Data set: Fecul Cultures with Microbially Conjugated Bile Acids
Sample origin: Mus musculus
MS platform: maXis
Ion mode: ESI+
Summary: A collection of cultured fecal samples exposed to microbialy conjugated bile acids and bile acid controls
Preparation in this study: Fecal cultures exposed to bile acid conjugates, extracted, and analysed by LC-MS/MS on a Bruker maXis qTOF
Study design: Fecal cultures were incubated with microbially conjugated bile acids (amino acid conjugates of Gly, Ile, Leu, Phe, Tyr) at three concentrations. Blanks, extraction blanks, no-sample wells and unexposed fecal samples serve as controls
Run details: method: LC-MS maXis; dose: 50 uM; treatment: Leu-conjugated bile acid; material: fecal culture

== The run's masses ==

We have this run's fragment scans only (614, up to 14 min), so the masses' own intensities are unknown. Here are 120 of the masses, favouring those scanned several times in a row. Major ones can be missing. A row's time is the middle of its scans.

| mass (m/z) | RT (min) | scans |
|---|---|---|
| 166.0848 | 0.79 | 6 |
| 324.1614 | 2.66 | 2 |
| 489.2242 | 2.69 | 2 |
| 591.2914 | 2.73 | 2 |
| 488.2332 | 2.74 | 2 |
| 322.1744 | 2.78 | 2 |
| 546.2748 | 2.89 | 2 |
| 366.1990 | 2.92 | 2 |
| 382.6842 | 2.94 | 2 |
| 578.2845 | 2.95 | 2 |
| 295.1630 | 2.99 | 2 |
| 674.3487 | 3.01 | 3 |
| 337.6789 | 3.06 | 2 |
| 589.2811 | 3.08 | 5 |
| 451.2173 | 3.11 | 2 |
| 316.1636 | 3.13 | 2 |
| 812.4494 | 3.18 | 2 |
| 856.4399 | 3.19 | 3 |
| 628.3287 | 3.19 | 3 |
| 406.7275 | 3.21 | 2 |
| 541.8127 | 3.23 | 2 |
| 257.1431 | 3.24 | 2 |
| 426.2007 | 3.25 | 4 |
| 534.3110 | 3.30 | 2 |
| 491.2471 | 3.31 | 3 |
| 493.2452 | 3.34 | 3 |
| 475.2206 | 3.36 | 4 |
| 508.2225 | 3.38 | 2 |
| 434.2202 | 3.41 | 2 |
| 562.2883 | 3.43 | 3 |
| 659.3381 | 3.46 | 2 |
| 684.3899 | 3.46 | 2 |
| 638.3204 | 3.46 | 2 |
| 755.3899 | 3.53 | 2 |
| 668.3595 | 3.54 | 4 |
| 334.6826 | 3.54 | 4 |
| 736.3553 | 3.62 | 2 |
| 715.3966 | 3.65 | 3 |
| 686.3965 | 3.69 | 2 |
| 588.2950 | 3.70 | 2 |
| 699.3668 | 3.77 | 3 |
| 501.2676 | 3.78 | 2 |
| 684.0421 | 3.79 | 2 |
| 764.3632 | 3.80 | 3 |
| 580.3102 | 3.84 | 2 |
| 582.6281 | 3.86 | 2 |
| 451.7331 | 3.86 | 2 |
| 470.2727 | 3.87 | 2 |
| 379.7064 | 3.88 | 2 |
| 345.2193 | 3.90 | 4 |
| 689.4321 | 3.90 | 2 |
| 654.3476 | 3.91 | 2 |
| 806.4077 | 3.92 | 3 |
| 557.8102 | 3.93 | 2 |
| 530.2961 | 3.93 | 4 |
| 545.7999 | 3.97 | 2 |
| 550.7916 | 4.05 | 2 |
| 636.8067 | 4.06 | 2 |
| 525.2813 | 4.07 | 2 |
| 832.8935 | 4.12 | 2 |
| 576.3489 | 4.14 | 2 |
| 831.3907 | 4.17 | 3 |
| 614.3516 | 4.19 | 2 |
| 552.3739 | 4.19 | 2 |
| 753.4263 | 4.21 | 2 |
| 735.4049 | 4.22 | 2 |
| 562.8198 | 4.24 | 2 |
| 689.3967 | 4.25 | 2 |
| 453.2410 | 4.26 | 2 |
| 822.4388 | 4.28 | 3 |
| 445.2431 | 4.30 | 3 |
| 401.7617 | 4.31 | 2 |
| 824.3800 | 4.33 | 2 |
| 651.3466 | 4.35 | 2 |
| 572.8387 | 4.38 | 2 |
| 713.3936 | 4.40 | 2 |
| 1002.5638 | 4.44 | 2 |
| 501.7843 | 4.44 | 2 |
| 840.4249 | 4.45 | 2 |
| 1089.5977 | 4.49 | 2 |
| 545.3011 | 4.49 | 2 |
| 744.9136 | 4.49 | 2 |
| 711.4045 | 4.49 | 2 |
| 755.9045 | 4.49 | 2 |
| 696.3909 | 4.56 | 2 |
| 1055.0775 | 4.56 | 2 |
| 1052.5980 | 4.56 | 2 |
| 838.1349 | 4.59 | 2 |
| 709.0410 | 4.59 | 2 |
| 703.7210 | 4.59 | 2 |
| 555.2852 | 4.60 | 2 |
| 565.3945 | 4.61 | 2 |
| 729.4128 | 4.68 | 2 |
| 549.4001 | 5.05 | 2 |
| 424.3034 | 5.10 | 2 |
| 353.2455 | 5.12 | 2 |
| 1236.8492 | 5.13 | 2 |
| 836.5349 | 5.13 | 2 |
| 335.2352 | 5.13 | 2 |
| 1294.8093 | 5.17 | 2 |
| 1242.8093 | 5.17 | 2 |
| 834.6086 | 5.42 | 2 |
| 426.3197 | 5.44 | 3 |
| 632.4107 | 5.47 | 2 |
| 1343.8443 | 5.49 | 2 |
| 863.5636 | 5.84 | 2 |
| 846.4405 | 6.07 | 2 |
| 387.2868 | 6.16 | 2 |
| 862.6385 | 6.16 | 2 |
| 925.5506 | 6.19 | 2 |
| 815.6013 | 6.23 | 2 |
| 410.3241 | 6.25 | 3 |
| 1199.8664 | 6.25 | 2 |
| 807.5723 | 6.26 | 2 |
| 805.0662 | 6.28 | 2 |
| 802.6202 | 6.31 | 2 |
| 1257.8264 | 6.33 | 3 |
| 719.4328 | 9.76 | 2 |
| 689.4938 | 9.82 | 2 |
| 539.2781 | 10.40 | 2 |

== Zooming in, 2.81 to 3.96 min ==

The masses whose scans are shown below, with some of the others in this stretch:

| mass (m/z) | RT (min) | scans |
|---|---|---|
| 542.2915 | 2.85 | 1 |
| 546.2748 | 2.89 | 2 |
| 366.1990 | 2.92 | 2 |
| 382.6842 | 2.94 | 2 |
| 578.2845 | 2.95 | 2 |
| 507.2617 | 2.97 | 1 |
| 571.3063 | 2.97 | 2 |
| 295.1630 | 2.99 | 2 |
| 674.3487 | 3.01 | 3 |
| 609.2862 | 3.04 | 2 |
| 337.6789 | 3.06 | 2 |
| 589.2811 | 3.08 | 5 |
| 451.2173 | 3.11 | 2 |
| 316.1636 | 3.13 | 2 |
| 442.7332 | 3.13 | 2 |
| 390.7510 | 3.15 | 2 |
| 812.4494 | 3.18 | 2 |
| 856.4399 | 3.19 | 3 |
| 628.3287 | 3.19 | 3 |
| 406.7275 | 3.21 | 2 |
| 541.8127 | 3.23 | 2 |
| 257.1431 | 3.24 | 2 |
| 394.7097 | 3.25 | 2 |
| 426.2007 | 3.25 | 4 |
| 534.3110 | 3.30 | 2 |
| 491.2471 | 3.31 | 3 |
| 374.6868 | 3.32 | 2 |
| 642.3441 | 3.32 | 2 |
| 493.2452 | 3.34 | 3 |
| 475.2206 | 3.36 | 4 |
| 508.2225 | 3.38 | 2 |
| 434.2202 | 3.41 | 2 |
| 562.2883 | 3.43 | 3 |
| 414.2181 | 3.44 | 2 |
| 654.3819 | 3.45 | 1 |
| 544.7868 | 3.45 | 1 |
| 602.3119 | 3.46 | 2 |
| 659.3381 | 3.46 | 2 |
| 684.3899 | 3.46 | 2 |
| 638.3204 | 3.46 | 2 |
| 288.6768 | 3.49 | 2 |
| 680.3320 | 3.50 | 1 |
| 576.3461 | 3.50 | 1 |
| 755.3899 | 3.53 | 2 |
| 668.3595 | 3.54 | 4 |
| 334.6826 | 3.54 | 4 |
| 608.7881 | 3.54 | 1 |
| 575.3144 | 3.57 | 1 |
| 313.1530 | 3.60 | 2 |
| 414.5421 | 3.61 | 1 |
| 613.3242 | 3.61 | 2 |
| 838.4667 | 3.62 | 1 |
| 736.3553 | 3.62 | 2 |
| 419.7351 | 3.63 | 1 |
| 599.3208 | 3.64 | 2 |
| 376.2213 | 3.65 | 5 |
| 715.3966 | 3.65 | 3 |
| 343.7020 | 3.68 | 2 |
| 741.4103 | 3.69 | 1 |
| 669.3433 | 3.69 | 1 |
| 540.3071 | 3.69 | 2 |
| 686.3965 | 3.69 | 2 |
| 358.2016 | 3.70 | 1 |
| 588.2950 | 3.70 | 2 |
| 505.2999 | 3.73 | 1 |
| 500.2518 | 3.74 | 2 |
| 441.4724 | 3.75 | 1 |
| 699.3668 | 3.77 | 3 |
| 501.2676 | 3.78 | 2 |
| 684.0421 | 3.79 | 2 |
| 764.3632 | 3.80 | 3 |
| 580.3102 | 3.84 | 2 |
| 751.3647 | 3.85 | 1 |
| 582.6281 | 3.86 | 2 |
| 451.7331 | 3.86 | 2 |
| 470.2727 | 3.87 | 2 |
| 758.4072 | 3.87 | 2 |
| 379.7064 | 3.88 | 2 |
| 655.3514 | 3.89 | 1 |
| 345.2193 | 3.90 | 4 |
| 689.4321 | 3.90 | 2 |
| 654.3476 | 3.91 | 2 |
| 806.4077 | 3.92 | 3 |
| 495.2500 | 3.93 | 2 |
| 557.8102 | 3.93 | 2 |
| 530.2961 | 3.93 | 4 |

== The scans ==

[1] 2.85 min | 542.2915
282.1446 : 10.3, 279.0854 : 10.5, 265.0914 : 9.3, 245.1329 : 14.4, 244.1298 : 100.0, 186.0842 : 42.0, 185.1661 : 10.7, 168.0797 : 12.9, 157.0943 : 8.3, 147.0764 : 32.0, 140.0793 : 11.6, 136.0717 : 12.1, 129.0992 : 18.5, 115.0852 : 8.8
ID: Low-mass fragments fit 115.0852 C5H11N2O+.

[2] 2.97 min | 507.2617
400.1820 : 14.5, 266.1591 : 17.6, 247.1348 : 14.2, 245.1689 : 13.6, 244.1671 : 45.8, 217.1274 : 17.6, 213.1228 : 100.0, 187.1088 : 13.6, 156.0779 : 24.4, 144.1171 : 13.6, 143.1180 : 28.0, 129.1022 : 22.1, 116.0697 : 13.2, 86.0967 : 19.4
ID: Low-mass fragments fit 143.1180 C7H15N2O+, 116.0697 C5H10NO2+, 86.0967 C5H12N+.

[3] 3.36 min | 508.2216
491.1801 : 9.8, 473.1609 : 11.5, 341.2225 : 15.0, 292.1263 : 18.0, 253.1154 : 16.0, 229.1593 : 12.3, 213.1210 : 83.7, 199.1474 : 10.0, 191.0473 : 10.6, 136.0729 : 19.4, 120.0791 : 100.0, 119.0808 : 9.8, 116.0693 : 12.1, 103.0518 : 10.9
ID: Low-mass fragments fit 116.0693 C5H10NO2+.

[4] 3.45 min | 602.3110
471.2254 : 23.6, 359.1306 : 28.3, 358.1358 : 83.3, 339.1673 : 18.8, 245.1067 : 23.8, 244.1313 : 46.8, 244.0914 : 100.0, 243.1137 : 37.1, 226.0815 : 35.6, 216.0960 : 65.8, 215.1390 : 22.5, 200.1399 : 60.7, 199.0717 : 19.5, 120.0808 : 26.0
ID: Ion C25H44N7O10+, likely [M+H]+ of C25H43N7O10; structure open. A better scan would help confirm this.
Peak formulas, by exact mass: 358.1358 C13H20N5O7+; 200.1399 C14H18N+; 120.0808 C8H10N+

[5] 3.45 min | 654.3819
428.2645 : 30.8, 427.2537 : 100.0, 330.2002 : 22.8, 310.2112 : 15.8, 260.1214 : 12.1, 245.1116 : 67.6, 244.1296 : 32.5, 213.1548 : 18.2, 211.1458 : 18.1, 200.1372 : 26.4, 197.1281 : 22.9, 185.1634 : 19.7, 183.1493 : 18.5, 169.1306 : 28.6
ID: Tentative composition C31H53N6O9+. What was isolated is the M+1 isotope of that ion.

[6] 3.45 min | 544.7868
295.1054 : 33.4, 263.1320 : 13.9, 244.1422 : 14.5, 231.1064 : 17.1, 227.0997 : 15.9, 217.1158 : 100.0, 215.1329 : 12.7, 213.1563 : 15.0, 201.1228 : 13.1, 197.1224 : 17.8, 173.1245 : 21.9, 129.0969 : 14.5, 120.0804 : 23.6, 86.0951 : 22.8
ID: Low-mass fragments fit 86.0951 C5H12N+.

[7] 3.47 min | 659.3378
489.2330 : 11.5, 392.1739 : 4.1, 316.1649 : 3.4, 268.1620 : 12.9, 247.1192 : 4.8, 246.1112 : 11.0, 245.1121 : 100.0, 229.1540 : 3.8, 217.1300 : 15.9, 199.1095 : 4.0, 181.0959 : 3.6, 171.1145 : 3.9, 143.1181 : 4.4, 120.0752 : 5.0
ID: [M+H]+ of C32H46N6O9; probably CC(NC(=O)C(N)C(C)C)C(=O)N1CCCC1C(=O)NC(Cc1ccccc1)C(=O)N1CCCC1C(=O)NC(CCC(=O)O)C(=O)O or a near isomer. Class: Carboxylic acids and derivatives.
Peak formulas, by exact mass: 246.1112 C14H16NO3+; 217.1300 C13H17N2O+; 199.1095 C14H15O+; 143.1181 C7H15N2O+; 120.0752 C3H10N3O2+

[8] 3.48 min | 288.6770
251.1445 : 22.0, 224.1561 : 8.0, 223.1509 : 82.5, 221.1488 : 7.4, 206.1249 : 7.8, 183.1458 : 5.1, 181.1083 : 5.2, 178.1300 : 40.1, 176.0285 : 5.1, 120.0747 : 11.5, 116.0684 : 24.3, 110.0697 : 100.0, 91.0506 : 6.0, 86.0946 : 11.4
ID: Low-mass fragments fit 86.0946 C5H12N+.

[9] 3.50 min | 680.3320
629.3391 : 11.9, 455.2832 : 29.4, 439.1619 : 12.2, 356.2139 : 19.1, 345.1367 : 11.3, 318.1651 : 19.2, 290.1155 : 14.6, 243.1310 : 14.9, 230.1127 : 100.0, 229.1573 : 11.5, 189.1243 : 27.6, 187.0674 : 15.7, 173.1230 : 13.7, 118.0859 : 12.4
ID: Low-mass fragments fit 118.0859 C5H12NO2+. Candidate ion formulas, none certain: C37H50N3O7S+ 0.09.

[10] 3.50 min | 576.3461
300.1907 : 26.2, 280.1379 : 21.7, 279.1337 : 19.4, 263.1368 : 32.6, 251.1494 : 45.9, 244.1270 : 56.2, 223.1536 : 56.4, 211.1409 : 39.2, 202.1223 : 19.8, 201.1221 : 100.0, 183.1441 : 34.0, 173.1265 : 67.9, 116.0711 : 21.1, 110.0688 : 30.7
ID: Low-mass fragments fit 116.0711 C5H10NO2+.

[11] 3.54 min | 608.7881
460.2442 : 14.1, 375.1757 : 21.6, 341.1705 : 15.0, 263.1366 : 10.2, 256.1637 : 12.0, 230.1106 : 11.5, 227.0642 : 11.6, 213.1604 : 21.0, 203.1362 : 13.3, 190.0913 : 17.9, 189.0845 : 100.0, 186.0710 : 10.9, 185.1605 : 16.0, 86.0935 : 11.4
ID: Not annotated.

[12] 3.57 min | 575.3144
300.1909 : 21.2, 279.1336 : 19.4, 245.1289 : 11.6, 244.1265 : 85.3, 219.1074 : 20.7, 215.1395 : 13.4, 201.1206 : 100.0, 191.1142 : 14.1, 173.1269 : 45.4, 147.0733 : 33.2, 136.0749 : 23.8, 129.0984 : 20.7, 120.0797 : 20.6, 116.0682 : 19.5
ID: Low-mass fragments fit 147.0733 C5H11N2O3+, 116.0682 C5H10NO2+.

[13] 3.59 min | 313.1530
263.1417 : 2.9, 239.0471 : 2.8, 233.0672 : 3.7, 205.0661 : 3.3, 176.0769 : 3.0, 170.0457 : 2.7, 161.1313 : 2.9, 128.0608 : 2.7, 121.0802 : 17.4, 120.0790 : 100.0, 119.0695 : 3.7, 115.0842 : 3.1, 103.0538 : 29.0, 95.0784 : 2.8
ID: [M+H]+ of C18H20N2O3; probably Phe-Phe, NC(Cc1ccccc1)C(=O)NC(Cc1ccccc1)C(=O)O or a near isomer. Class: Carboxylic acids and derivatives.
Peak formulas, by exact mass: 120.0790 C8H10N+ (C10H11NO3 lost); 103.0538 C8H7+

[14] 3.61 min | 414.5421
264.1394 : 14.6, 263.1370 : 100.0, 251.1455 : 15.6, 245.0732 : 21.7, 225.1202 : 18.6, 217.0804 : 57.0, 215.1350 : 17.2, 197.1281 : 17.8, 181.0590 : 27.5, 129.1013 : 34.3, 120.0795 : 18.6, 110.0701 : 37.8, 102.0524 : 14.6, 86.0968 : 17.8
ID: Low-mass fragments fit 102.0524 C4H8NO2+, 86.0968 C5H12N+.

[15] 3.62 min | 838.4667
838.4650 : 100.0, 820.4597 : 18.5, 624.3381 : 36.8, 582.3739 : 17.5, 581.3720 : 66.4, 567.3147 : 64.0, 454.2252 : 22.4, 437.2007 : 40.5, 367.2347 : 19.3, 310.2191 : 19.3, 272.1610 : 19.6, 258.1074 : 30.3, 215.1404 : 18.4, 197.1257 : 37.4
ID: Tentative composition C38H64N9O12+. A better scan would help confirm this.
Candidates for C38H63N9O12 [M+H]+, with the chance of each: CC(C)CC(NC(=O)C(NC(=O)C1CCCN1C(=O)C(CCC(=O)O)NC(=O)C(N)CCC(N)=O)C(C)C)C(=O)NCC(=O)N1CCCC1C(=O)NC(C(=O)O)C(C)C (0.19); none of these (0.81)
Peak formulas, by exact mass: 838.4650 precursor; 215.1404 C15H19O+

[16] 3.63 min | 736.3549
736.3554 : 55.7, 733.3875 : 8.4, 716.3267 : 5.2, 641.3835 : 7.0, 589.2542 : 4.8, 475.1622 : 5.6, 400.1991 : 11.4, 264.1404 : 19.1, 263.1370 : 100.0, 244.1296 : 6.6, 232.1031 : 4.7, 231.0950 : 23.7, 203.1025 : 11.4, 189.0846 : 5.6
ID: Unknown.

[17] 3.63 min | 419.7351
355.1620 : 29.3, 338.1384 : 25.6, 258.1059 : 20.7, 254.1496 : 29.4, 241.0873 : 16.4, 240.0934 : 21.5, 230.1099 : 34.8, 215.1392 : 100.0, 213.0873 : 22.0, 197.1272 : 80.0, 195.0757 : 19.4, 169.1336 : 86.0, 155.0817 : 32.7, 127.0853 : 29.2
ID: Low-mass fragments fit 169.1336 C9H17N2O+.

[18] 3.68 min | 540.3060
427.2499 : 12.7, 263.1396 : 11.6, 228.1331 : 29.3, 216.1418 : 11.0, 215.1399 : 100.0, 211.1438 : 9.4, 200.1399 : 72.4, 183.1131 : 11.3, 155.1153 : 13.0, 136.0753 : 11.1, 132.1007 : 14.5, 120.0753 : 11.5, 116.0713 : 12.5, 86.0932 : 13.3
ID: Low-mass fragments fit 116.0713 C5H10NO2+.

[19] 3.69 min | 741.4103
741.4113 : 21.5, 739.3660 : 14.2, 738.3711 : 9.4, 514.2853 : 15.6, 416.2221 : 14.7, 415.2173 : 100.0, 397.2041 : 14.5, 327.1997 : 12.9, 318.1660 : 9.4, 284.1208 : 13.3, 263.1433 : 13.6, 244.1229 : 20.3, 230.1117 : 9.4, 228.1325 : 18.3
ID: Unassigned.

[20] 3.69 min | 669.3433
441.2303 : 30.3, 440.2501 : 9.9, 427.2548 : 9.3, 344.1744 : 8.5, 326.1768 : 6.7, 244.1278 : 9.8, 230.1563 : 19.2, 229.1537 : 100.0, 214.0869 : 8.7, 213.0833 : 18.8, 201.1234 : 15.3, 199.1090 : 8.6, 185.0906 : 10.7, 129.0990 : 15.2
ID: Not annotated.

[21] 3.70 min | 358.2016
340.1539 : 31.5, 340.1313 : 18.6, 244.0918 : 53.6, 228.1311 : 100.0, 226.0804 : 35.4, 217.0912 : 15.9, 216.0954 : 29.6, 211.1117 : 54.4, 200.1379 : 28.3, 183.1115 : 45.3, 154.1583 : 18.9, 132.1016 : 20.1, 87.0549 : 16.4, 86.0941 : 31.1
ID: Low-mass fragments fit 154.1583 C10H20N+, 87.0549 C3H7N2O+, 86.0941 C5H12N+.

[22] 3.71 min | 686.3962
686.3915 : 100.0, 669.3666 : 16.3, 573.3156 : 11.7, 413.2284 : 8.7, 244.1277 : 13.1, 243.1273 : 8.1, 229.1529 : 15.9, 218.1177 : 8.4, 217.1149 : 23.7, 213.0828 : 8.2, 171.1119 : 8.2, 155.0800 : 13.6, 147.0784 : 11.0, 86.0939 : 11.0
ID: Tentative composition C33H52N9O7+. This spectrum alone may not be enough to confirm it.
Candidates for C33H51N9O7 [M+H]+, with the chance of each: CCC(C)C(NC(=O)C1CCCN1C(=O)C(Cc1ccccc1)NC(=O)C1CCCN1C(=O)CNC(=O)C(N)CCCNC(=N)N)C(=O)O (0.25); none of these (0.75)
Peak formulas, by exact mass: 686.3915 precursor; 669.3666 C33H49N8O7+ (NH3 lost); 229.1529 C11H21N2O3+; 171.1119 C8H15N2O2+; 155.0800 C7H11N2O2+; 147.0784 C10H11O+; 86.0939 C5H12N+

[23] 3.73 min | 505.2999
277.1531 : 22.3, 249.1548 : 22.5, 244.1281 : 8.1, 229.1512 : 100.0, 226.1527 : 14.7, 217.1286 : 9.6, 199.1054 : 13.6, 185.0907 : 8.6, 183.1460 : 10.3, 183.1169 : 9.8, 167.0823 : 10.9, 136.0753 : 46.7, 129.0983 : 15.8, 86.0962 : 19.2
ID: Low-mass fragments fit 86.0962 C5H12N+.

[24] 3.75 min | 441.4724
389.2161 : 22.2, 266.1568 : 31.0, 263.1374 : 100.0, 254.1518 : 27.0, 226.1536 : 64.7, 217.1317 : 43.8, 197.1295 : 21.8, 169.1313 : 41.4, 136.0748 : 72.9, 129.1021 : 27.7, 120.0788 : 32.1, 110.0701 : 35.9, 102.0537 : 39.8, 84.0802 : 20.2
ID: Low-mass fragments fit 102.0537 C4H8NO2+, 84.0802 C5H10N+.

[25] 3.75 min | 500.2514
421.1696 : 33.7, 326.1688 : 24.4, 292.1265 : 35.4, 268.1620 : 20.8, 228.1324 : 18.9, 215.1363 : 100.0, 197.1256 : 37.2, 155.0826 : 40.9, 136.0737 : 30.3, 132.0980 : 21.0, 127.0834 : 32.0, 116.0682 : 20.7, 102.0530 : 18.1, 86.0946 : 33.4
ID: Low-mass fragments fit 116.0682 C5H10NO2+, 102.0530 C4H8NO2+, 86.0946 C5H12N+.

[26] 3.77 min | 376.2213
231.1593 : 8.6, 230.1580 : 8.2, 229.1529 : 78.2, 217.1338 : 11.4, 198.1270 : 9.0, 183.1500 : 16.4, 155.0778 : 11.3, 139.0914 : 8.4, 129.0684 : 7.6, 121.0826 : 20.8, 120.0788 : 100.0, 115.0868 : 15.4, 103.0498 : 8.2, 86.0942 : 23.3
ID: Tentative composition C20H30N3O4+.
Candidates for C20H29N3O4 [M+H]+, with the chance of each: Phe-Pro-Ile, CCC(C)C(NC(=O)C1CCCN1C(=O)C(N)Cc1ccccc1)C(=O)O (0.20); CC(C)C(NC(=O)C1CCN(C(=O)C(N)Cc2ccccc2)CC1)C(=O)O (0.09); none of these (0.71)
Peak formulas, by exact mass: 229.1529 C11H21N2O3+ (C9H9NO lost); 217.1338 C13H17N2O+ (C7H13NO3 lost); 198.1270 C14H16N+ (C6H14N2O4 lost); 129.0684 C10H9+; 120.0788 C8H10N+; 115.0868 C5H11N2O+; 103.0498 C3H7N2O2+; 86.0942 C5H12N+

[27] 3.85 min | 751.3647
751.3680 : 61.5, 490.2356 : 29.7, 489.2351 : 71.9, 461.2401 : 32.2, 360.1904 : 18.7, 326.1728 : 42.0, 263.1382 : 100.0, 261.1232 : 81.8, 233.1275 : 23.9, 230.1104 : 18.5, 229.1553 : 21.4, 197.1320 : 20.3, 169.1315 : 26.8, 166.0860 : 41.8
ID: [M+H]+ of C38H50N6O10; probably CC(C)C(NC(=O)C1CCCN1C(=O)C(N)Cc1ccc(O)cc1)C(=O)NC(CCC(=O)O)C(=O)N1CCCC1C(=O)NC(Cc1ccccc1)C(=O)O or a near isomer.
Peak formulas, by exact mass: 326.1728 C20H24NO3+; 230.1104 C9H16N3O4+; 229.1553 C16H21O+; 169.1315 C9H17N2O+; 166.0860 C9H12NO2+

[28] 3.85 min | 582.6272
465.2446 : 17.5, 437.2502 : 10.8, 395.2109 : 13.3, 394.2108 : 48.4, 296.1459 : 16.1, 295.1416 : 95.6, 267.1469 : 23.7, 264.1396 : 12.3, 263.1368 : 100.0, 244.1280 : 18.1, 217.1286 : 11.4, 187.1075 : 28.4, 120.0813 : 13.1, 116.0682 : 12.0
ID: Low-mass fragments fit 116.0682 C5H10NO2+.

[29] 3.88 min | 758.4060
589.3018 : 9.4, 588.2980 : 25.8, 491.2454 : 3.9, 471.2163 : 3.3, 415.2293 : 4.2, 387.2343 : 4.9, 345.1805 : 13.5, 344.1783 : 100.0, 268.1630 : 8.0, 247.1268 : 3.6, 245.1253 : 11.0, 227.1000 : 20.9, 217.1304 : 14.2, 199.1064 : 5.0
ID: Ion C37H56N7O10+, likely [M+H]+ of C37H55N7O10; structure open.
Candidates for C37H55N7O10 [M+H]+, with the chance of each: CC(NC(=O)C(N)C(C)C)C(=O)N1CCCC1C(=O)NC(Cc1ccccc1)C(=O)N1CCCC1C(=O)NC(CCC(=O)O)C(=O)NC(C(=O)O)C(C)C (in silico) (0.22); none of these (0.78)
Peak formulas, by exact mass: 268.1630 C13H22N3O3+; 245.1253 C14H17N2O2+; 217.1304 C13H17N2O+; 199.1064 C9H15N2O3+

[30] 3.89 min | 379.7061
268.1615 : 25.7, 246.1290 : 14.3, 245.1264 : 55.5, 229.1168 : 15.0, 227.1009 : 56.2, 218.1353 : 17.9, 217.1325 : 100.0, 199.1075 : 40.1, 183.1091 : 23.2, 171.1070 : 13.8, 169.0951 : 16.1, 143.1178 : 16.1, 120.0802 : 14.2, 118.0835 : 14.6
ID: Low-mass fragments fit 118.0835 C5H12NO2+.

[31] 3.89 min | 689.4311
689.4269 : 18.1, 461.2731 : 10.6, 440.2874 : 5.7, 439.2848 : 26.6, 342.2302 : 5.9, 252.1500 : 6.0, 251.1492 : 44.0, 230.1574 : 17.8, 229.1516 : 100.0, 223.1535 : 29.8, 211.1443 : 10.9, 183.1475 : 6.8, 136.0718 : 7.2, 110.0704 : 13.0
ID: Ion C34H57N8O7+, likely [M+H]+ of C34H56N8O7; structure open.
Candidates for C34H56N8O7 [M+H]+, with the chance of each: CC(C)CC(NC(=O)C1CCCN1C(=O)C(CC(C)C)NC(=O)C1CCCN1C(=O)C(CC(C)C)NC(=O)C(N)Cc1cnc[nH]1)C(=O)O (0.28); none of these (0.72)
Peak formulas, by exact mass: 689.4269 precursor; 342.2302 C12H32N5O6+; 183.1475 C10H19N2O+; 110.0704 C5H8N3+

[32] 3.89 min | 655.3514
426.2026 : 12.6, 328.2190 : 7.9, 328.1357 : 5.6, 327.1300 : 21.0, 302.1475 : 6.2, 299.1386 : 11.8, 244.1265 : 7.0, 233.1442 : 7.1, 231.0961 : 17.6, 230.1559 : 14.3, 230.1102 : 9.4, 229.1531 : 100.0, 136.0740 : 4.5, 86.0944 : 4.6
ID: Ion C34H48N5O8+, likely [M+H]+ of C34H47N5O8; structure open. Class: Carboxylic acids and derivatives. What was isolated is the M+1 isotope of that ion.

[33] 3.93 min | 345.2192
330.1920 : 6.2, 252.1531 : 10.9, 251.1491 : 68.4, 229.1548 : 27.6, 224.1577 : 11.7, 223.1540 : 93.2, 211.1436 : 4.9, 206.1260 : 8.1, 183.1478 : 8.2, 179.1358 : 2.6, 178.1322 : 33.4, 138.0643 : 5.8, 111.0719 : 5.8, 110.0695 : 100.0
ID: Likely magnesium adduct ion: MgC13H34N2O5Na+.

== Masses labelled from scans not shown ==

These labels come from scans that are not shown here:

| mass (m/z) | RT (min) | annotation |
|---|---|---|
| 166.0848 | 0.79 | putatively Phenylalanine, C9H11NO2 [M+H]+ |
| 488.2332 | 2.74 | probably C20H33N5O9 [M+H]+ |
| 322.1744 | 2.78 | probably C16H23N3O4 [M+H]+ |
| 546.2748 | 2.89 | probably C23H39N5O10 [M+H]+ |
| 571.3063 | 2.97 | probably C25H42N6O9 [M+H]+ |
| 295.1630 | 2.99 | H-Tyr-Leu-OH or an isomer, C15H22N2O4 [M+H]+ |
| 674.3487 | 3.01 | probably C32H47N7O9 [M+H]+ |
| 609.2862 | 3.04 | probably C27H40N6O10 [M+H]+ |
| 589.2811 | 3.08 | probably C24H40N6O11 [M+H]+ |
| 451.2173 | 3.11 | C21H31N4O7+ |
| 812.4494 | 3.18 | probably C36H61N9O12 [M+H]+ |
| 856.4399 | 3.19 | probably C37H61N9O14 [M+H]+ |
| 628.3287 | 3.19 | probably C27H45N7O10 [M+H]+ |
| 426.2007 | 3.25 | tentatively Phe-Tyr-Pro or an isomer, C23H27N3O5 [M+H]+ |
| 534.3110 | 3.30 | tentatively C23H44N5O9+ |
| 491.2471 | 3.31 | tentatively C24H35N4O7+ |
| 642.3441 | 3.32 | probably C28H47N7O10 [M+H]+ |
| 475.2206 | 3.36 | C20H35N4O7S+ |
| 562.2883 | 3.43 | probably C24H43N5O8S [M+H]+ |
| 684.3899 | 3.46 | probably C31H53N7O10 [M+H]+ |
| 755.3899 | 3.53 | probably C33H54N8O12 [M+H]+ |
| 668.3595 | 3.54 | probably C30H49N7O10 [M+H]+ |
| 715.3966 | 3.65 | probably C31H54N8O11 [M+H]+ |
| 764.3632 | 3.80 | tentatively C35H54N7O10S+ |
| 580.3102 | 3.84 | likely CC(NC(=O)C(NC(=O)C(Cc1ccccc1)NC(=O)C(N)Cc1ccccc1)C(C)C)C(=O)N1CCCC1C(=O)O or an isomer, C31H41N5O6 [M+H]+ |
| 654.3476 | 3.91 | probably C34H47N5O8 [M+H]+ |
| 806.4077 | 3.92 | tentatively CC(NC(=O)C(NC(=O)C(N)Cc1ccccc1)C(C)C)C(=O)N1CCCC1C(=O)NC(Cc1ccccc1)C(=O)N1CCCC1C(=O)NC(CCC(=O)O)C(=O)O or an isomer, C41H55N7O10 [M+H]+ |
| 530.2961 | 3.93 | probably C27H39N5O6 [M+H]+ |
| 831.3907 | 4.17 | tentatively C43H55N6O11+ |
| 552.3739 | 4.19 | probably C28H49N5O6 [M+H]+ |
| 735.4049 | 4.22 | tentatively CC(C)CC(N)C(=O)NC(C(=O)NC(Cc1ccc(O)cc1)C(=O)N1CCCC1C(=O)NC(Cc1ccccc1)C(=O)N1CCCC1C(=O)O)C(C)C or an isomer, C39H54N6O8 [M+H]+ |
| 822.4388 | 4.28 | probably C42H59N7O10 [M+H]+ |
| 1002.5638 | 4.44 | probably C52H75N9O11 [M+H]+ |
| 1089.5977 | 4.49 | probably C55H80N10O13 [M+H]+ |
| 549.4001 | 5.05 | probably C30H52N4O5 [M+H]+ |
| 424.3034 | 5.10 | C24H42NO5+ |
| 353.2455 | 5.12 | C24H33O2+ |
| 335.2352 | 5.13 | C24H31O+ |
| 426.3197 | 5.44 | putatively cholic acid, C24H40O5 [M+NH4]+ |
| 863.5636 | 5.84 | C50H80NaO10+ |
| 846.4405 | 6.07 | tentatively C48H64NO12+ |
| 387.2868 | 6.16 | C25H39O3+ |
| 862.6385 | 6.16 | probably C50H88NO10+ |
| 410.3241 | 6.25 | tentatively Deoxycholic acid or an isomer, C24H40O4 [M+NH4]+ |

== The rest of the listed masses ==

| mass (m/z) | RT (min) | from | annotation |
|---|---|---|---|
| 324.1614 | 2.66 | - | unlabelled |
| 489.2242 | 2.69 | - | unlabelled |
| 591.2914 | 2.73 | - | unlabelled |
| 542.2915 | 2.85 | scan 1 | unlabelled |
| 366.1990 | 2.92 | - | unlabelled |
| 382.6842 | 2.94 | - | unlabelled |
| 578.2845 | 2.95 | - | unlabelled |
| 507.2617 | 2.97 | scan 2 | unlabelled |
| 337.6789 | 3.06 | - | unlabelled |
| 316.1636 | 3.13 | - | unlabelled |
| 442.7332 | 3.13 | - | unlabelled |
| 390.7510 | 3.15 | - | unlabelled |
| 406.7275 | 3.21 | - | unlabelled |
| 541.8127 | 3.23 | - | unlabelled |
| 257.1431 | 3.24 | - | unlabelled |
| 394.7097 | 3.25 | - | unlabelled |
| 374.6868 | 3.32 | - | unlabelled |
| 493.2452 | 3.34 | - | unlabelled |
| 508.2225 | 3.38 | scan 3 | unlabelled |
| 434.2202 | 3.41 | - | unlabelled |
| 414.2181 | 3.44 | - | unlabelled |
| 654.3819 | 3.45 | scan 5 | perhaps an isotope peak of C31H53N6O9+ |
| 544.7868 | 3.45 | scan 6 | unlabelled |
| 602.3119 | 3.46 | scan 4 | probably C25H43N7O10 [M+H]+ |
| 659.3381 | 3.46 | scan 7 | likely CC(NC(=O)C(N)C(C)C)C(=O)N1CCCC1C(=O)NC(Cc1ccccc1)C(=O)N1CCCC1C(=O)NC(CCC(=O)O)C(=O)O or an isomer, C32H46N6O9 [M+H]+ |
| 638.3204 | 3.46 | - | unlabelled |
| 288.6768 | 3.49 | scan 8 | unlabelled |
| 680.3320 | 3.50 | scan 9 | unlabelled |
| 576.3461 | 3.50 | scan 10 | unlabelled |
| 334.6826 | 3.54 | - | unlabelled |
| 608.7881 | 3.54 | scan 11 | unlabelled |
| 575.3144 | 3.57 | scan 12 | unlabelled |
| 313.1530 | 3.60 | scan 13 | likely Phe-Phe or an isomer, C18H20N2O3 [M+H]+ |
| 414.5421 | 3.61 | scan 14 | unlabelled |
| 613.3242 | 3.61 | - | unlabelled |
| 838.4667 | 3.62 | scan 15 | tentatively C38H64N9O12+ |
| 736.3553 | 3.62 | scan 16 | unlabelled |
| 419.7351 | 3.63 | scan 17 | unlabelled |
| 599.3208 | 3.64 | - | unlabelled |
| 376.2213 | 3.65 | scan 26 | tentatively C20H30N3O4+ |
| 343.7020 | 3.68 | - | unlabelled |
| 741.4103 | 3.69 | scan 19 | unlabelled |
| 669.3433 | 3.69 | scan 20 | unlabelled |
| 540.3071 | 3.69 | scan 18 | unlabelled |
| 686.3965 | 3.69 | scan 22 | tentatively C33H52N9O7+ |
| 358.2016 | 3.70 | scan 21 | unlabelled |
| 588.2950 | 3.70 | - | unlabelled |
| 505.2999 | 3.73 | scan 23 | unlabelled |
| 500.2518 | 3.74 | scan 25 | unlabelled |
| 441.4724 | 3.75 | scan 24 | unlabelled |
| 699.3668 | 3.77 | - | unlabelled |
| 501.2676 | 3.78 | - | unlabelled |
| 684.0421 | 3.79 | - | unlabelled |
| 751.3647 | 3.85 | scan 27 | likely CC(C)C(NC(=O)C1CCCN1C(=O)C(N)Cc1ccc(O)cc1)C(=O)NC(CCC(=O)O)C(=O)N1CCCC1C(=O)NC(Cc1ccccc1)C(=O)O or an isomer, C38H50N6O10 [M+H]+ |
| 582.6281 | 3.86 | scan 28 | unlabelled |
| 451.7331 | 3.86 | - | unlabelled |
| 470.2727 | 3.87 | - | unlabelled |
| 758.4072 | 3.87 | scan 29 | probably C37H55N7O10 [M+H]+ |
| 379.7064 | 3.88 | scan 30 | unlabelled |
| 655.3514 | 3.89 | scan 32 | perhaps an isotope peak of C34H48N5O8+ |
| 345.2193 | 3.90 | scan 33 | probably a magnesium adduct ion |
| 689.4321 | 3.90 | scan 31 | probably C34H56N8O7 [M+H]+ |
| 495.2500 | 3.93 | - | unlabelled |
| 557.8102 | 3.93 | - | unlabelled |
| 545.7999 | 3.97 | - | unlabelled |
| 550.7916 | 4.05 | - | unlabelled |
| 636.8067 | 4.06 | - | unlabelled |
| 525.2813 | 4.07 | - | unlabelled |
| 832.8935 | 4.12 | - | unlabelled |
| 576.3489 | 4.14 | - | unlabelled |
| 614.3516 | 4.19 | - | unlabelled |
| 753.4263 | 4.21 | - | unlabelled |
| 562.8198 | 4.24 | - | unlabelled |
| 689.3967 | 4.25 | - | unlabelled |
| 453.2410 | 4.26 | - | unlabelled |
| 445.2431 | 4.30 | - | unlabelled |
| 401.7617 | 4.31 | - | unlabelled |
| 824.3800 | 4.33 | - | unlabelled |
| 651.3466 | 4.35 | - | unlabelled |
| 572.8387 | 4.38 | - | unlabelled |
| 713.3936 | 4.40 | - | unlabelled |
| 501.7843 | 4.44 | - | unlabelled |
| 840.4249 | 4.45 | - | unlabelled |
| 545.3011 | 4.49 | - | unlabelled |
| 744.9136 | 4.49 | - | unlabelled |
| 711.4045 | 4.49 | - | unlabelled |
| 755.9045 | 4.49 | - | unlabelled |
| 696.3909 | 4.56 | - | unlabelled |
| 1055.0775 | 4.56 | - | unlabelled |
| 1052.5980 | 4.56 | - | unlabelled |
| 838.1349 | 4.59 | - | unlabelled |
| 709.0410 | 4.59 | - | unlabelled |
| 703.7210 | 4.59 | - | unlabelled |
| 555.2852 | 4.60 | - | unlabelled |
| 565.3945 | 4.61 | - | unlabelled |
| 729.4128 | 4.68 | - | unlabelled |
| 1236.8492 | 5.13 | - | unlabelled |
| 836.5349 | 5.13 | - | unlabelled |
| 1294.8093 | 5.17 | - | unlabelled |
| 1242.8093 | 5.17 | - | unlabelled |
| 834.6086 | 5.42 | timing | probably [2M+NH4]+ of the molecule that gives 426.3197 (putatively cholic acid) |
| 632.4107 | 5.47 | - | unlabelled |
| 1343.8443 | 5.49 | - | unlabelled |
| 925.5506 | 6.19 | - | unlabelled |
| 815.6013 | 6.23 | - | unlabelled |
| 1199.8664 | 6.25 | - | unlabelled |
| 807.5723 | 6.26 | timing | probably [2M+Na]+ of the molecule that gives 410.3241 (tentatively Deoxycholic acid or an isomer) |
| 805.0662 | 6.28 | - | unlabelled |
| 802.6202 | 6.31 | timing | probably [2M+NH4]+ of the molecule that gives 410.3241 (tentatively Deoxycholic acid or an isomer) |
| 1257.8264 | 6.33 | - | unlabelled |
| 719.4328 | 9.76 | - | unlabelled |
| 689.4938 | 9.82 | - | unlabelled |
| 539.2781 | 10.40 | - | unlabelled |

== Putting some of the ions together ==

- At 5.44 min, 2 masses probably come from one molecule, putatively cholic acid (C24H40O5): 426.3197 [M+NH4]+ and 834.6086 [2M+NH4]+.
- At 6.25 min, 3 masses probably come from one molecule, tentatively Deoxycholic acid or an isomer (C24H40O4): 410.3241 [M+NH4]+, 807.5723 [2M+Na]+ and 802.6202 [2M+NH4]+.